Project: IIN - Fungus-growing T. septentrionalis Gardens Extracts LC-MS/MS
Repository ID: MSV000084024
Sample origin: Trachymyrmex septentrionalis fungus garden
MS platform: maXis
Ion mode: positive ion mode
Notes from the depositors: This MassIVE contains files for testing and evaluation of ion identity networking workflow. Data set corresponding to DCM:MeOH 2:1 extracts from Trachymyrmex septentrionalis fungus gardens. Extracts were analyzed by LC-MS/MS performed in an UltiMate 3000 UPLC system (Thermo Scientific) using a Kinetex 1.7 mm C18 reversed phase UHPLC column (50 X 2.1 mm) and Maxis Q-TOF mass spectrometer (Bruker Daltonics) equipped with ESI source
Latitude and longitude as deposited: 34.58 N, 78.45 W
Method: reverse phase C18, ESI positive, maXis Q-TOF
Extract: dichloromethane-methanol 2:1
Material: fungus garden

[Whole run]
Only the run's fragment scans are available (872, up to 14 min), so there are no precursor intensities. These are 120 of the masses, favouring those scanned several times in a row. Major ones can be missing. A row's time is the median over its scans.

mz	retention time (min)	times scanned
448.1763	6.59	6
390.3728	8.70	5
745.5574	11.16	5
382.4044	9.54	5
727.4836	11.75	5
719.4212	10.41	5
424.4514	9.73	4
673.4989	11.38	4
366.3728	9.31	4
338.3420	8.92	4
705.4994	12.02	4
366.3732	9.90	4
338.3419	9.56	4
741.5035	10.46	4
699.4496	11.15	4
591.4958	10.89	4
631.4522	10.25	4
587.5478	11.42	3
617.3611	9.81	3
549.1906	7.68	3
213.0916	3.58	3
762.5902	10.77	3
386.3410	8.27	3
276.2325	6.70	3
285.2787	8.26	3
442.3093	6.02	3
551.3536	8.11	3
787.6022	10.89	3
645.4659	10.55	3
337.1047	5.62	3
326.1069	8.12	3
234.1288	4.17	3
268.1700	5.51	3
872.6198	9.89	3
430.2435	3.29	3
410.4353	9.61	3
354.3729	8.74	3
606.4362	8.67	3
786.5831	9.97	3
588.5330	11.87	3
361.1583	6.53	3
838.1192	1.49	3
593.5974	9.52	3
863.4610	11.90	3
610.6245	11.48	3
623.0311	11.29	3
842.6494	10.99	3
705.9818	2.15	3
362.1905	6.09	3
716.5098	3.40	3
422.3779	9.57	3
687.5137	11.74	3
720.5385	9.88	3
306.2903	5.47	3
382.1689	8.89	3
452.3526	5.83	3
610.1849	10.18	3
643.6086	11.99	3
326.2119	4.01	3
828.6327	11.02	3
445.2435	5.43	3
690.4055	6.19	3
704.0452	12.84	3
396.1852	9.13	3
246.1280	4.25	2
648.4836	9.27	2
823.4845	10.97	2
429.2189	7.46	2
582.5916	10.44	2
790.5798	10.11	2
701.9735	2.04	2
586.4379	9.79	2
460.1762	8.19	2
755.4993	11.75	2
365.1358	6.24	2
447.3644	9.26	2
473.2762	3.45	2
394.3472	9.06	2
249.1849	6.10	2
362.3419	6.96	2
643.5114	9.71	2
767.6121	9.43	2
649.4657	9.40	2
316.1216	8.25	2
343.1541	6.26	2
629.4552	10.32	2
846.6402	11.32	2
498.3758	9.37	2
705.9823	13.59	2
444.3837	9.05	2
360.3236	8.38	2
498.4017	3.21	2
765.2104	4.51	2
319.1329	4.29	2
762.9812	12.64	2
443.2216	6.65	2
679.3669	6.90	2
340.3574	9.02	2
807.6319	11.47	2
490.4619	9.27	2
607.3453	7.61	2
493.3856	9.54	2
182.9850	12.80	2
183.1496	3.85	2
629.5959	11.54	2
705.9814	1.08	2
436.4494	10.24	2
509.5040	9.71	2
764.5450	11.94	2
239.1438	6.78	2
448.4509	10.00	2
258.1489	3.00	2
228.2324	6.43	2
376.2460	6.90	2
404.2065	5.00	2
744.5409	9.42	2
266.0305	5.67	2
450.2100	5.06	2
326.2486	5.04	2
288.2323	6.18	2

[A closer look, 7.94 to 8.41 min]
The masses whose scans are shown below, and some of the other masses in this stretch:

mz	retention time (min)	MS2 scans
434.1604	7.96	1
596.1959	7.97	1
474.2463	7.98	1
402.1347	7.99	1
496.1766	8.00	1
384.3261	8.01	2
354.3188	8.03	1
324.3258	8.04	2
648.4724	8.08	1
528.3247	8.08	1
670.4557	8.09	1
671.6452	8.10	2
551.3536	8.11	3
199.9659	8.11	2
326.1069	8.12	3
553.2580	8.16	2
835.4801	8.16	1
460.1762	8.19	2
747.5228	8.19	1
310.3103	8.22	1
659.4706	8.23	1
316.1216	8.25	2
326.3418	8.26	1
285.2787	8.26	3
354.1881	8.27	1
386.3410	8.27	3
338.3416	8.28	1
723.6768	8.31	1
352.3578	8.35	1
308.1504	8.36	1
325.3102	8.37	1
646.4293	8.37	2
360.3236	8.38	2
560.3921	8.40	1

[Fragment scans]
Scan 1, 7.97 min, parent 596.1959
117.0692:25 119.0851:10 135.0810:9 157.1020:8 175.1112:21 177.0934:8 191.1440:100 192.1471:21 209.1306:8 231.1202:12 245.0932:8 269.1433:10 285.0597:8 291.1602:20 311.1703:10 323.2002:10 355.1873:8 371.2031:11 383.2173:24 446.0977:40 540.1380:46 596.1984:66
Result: Small ions: 157.1020 C12H13+.

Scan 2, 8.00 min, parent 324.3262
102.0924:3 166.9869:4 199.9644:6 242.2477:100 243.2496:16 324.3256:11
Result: Ion C21H42NO+, likely [M+H]+ of C21H41NO; structure open. (p = 0.98).
Peak formulas, by exact mass: m/z 324.3256 precursor; m/z 242.2477 C15H32NO+ (C6H10 lost)
Chance of each structure for C21H41NO [M+H]+: CCCCCCCCCCCCCCC(=O)NC1CCCCC1 (in silico), p=23%; none of these, p=77%

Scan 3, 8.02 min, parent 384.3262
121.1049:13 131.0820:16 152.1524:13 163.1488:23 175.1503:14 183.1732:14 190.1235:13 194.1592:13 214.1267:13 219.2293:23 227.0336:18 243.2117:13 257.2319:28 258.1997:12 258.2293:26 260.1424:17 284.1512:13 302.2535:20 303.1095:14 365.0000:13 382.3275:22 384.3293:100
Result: Best ion formula, uncertain: C26H42NO+. This scan alone may not settle the call. Much of the strong signal is not assigned to this ion.

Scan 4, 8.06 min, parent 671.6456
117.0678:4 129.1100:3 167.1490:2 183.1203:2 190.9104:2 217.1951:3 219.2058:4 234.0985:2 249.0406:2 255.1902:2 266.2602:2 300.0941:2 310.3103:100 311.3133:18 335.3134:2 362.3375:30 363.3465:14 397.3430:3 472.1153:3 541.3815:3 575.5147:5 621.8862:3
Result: Best ion formula, uncertain: C44H83N2O2+. This ion alone may not settle the call. (p = 0.55).
Peak formulas, by exact mass: m/z 310.3103 C20H40NO+

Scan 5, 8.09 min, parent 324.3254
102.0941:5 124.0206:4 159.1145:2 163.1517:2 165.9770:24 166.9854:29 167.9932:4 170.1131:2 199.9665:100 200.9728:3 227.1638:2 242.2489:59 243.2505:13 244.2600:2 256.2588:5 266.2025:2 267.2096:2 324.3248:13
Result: Ion C21H42NO+, likely [M+H]+ of C21H41NO; structure open. Much of the strong signal is not assigned to this ion.

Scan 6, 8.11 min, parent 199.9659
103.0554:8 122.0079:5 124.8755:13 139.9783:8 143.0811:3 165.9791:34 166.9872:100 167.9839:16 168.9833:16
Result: Ion formula C7H6NS3+; adduct and structure open. This scan alone may not settle the call.

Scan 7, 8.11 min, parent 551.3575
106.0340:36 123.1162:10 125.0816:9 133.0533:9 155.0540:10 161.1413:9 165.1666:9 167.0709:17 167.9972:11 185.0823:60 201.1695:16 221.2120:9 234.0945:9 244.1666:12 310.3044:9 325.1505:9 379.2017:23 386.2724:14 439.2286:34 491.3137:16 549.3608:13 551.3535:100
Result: Best ion formula, uncertain: C29H52NaO8+. This scan alone may not settle the call.

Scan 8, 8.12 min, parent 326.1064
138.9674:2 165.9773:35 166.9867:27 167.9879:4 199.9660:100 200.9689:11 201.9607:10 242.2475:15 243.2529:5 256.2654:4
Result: Best ion formula, uncertain: C16H24NS3+. (p = 0.53).
Peak formulas, by exact mass: m/z 199.9660 C7H6NS3+; m/z 165.9773 C7H4NS2+

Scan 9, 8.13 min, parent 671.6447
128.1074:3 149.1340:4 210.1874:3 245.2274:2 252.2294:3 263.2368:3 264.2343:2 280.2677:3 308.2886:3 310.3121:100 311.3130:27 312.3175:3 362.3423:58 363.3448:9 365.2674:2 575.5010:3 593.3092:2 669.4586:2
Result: Formula candidates: C44H83N2O2+, score 0.60. Under C44H83N2O2+: assigned product ions: 362.3423 C24H44NO+, 310.3121 C20H40NO+.

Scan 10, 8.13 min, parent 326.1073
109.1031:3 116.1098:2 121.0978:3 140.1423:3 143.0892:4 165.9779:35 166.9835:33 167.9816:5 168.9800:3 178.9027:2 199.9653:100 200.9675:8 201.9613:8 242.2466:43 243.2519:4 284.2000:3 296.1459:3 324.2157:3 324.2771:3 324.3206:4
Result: Best ion formula, uncertain: C16H24NS3+. (p = 0.53).
Peak formulas, by exact mass: m/z 199.9653 C7H6NS3+; m/z 165.9779 C7H4NS2+

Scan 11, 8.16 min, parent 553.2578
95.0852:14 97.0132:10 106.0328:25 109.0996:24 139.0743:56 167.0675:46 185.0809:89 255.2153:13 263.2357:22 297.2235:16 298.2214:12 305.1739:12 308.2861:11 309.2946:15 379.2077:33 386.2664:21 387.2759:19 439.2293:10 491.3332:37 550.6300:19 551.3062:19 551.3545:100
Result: Small ions: 95.0852 C7H11+.

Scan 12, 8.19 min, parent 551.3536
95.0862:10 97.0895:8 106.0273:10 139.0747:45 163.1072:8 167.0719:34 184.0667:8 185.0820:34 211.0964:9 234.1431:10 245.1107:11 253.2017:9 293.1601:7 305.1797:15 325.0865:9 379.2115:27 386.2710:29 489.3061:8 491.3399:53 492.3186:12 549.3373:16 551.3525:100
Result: Ion C29H52NaO8+, likely [M+Na]+ of C29H52O8; structure open. This scan alone may not settle the call. (p = 0.79).
Peak formulas, by exact mass: m/z 551.3525 precursor; m/z 491.3399 C29H47O6+; m/z 379.2115 C19H32NaO6+; m/z 325.0865 C13H18NaO8+; m/z 293.1601 C13H25O7+; m/z 211.0964 C11H15O4+; m/z 185.0820 C9H13O4+; m/z 139.0747 C8H11O2+; m/z 95.0862 C7H11+

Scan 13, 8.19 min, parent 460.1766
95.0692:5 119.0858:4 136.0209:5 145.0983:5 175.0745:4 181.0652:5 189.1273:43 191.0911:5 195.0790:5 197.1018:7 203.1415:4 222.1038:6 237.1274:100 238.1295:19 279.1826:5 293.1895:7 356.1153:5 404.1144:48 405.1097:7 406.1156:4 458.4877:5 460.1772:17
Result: Formula candidates: C24H30NO6S+, score 0.10. Precursor loses C4H8 to 404.1144.

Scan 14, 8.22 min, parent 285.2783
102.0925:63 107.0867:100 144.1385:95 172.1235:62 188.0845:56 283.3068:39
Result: Best ion formula, uncertain: C18H37O2+.

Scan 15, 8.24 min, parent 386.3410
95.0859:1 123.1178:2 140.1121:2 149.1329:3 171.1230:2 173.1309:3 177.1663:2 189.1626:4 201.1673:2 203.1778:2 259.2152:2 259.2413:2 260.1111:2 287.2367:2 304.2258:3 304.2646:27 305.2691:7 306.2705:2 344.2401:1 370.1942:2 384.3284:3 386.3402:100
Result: Best ion formula, uncertain: C26H44NO+. (p = 0.81).
Peak formulas, by exact mass: m/z 386.3402 precursor; m/z 304.2646 C20H34NO+ (C6H10 lost); m/z 287.2367 C20H31O+ (C6H13N lost); m/z 259.2413 C19H31+; m/z 203.1778 C15H23+; m/z 189.1626 C14H21+; m/z 173.1309 C13H17+; m/z 149.1329 C11H17+; m/z 123.1178 C9H15+; m/z 95.0859 C7H11+

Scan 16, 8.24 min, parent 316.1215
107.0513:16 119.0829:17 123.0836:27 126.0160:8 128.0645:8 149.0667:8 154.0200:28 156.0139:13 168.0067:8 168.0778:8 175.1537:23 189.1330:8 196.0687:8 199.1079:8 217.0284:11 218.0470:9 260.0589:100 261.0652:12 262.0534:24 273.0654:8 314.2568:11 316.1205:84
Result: Tentatively Bumetrizole, Cc1cc(-n2nc3ccc(Cl)cc3n2)c(O)c(C(C)(C)C)c1 (C17H18ClN3O, [M+H]+).

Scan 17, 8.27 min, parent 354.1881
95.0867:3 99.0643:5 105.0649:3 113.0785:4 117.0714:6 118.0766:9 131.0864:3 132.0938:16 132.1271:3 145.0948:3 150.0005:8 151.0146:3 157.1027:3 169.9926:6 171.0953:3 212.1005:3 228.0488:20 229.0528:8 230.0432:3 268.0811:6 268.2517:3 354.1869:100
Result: Small ions: 131.0864 C10H11+, 105.0649 C3H9N2O2+, 95.0867 C7H11+.

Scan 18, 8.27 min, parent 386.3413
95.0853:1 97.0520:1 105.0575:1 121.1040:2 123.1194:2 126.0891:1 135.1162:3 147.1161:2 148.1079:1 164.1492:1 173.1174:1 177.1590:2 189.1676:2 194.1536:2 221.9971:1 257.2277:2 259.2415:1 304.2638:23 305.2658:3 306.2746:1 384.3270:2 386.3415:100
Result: Best ion formula, uncertain: C26H44NO+. (p = 0.86).
Peak formulas, by exact mass: m/z 386.3415 precursor; m/z 304.2638 C20H34NO+ (C6H10 lost); m/z 259.2415 C19H31+; m/z 257.2277 C19H29+; m/z 194.1536 C12H20NO+; m/z 147.1161 C11H15+; m/z 135.1162 C10H15+; m/z 95.0853 C7H11+
Chance of each structure for C26H43NO [M+H]+: C=C1CCC2C(CC)(CCC3C(C)(C(=O)NC4CCCCC4)CCCC23C)C1, p=20%; C=CC1(C)CCC2C(CCC3C(C)(C(=O)NC4CCCCC4)CCCC23C)C1, p=7%; CC1CCC2C(CCC3C2CCC2(C)C(C(=O)NC4CCCCC4)CCC32)C1, p=4%; none of these, p=69%

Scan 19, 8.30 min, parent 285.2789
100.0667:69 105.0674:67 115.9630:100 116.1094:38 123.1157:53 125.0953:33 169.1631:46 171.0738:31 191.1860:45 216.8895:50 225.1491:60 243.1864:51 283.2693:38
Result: Best ion formula, uncertain: C18H37O2+.

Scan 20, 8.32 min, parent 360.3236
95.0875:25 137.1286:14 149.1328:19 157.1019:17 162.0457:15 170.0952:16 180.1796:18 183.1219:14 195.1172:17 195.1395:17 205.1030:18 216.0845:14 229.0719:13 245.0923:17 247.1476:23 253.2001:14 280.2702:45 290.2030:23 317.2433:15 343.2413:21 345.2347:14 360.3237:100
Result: Best ion formula, uncertain: C22H43NNaO+. This ion alone may not settle the call. Much of the strong signal is not assigned to this ion.

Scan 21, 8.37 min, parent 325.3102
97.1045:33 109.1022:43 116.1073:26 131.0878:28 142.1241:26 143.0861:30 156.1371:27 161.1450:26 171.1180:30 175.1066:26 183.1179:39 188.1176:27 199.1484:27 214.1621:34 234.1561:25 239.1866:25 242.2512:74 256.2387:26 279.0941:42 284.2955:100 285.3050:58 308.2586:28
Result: Small ions: 109.1022 C8H13+.

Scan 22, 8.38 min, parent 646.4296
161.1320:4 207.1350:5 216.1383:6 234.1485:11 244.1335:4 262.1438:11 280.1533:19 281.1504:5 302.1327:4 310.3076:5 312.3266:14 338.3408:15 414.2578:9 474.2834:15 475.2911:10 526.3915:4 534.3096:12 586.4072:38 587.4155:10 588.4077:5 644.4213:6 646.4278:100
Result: Best ion formula, uncertain: C35H61NNaO8+. (p = 0.69).
Peak formulas, by exact mass: m/z 586.4072 C33H57NNaO6+ (C2H4O2 lost); m/z 526.3915 C33H52NO4+; m/z 474.2834 C25H41NNaO6+; m/z 338.3408 C22H44NO+; m/z 312.3266 C20H42NO+; m/z 310.3076 C20H40NO+; m/z 281.1504 C17H22NaO2+; m/z 262.1438 C15H20NO3+; m/z 244.1335 C15H18NO2+; m/z 234.1485 C14H20NO2+; m/z 216.1383 C14H18NO+; m/z 207.1350 C11H20NaO2+; m/z 161.1320 C12H17+

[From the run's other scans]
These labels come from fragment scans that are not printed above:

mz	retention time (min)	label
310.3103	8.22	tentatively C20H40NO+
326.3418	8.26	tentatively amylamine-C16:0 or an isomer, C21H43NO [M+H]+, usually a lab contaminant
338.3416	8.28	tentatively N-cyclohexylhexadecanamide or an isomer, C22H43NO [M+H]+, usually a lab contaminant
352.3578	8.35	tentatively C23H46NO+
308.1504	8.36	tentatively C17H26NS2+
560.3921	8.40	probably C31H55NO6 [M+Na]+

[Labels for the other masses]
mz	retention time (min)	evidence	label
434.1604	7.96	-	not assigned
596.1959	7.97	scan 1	not assigned
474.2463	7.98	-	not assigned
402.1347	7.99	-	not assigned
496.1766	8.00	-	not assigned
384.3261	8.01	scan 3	tentatively C26H42NO+ (the spectrum may be mixed)
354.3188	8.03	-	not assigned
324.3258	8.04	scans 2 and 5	probably C21H41NO [M+H]+
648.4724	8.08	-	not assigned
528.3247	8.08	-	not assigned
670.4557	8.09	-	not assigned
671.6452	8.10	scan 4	tentatively C44H83N2O2+
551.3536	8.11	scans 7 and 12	probably C29H52O8 [M+Na]+
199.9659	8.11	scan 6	probably C7H6NS3+
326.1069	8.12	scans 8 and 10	tentatively C16H24NS3+
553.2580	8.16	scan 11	not assigned
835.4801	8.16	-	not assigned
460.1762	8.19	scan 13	not assigned
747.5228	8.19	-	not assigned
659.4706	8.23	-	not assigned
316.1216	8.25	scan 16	tentatively Bumetrizole, C17H18ClN3O [M+H]+, usually a lab contaminant
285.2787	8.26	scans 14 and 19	tentatively C18H37O2+
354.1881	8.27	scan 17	not assigned
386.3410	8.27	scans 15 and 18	tentatively C26H44NO+
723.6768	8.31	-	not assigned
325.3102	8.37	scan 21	not assigned
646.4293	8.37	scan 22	tentatively C35H61NNaO8+
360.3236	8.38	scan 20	tentatively C22H43NNaO+ (the spectrum may be mixed)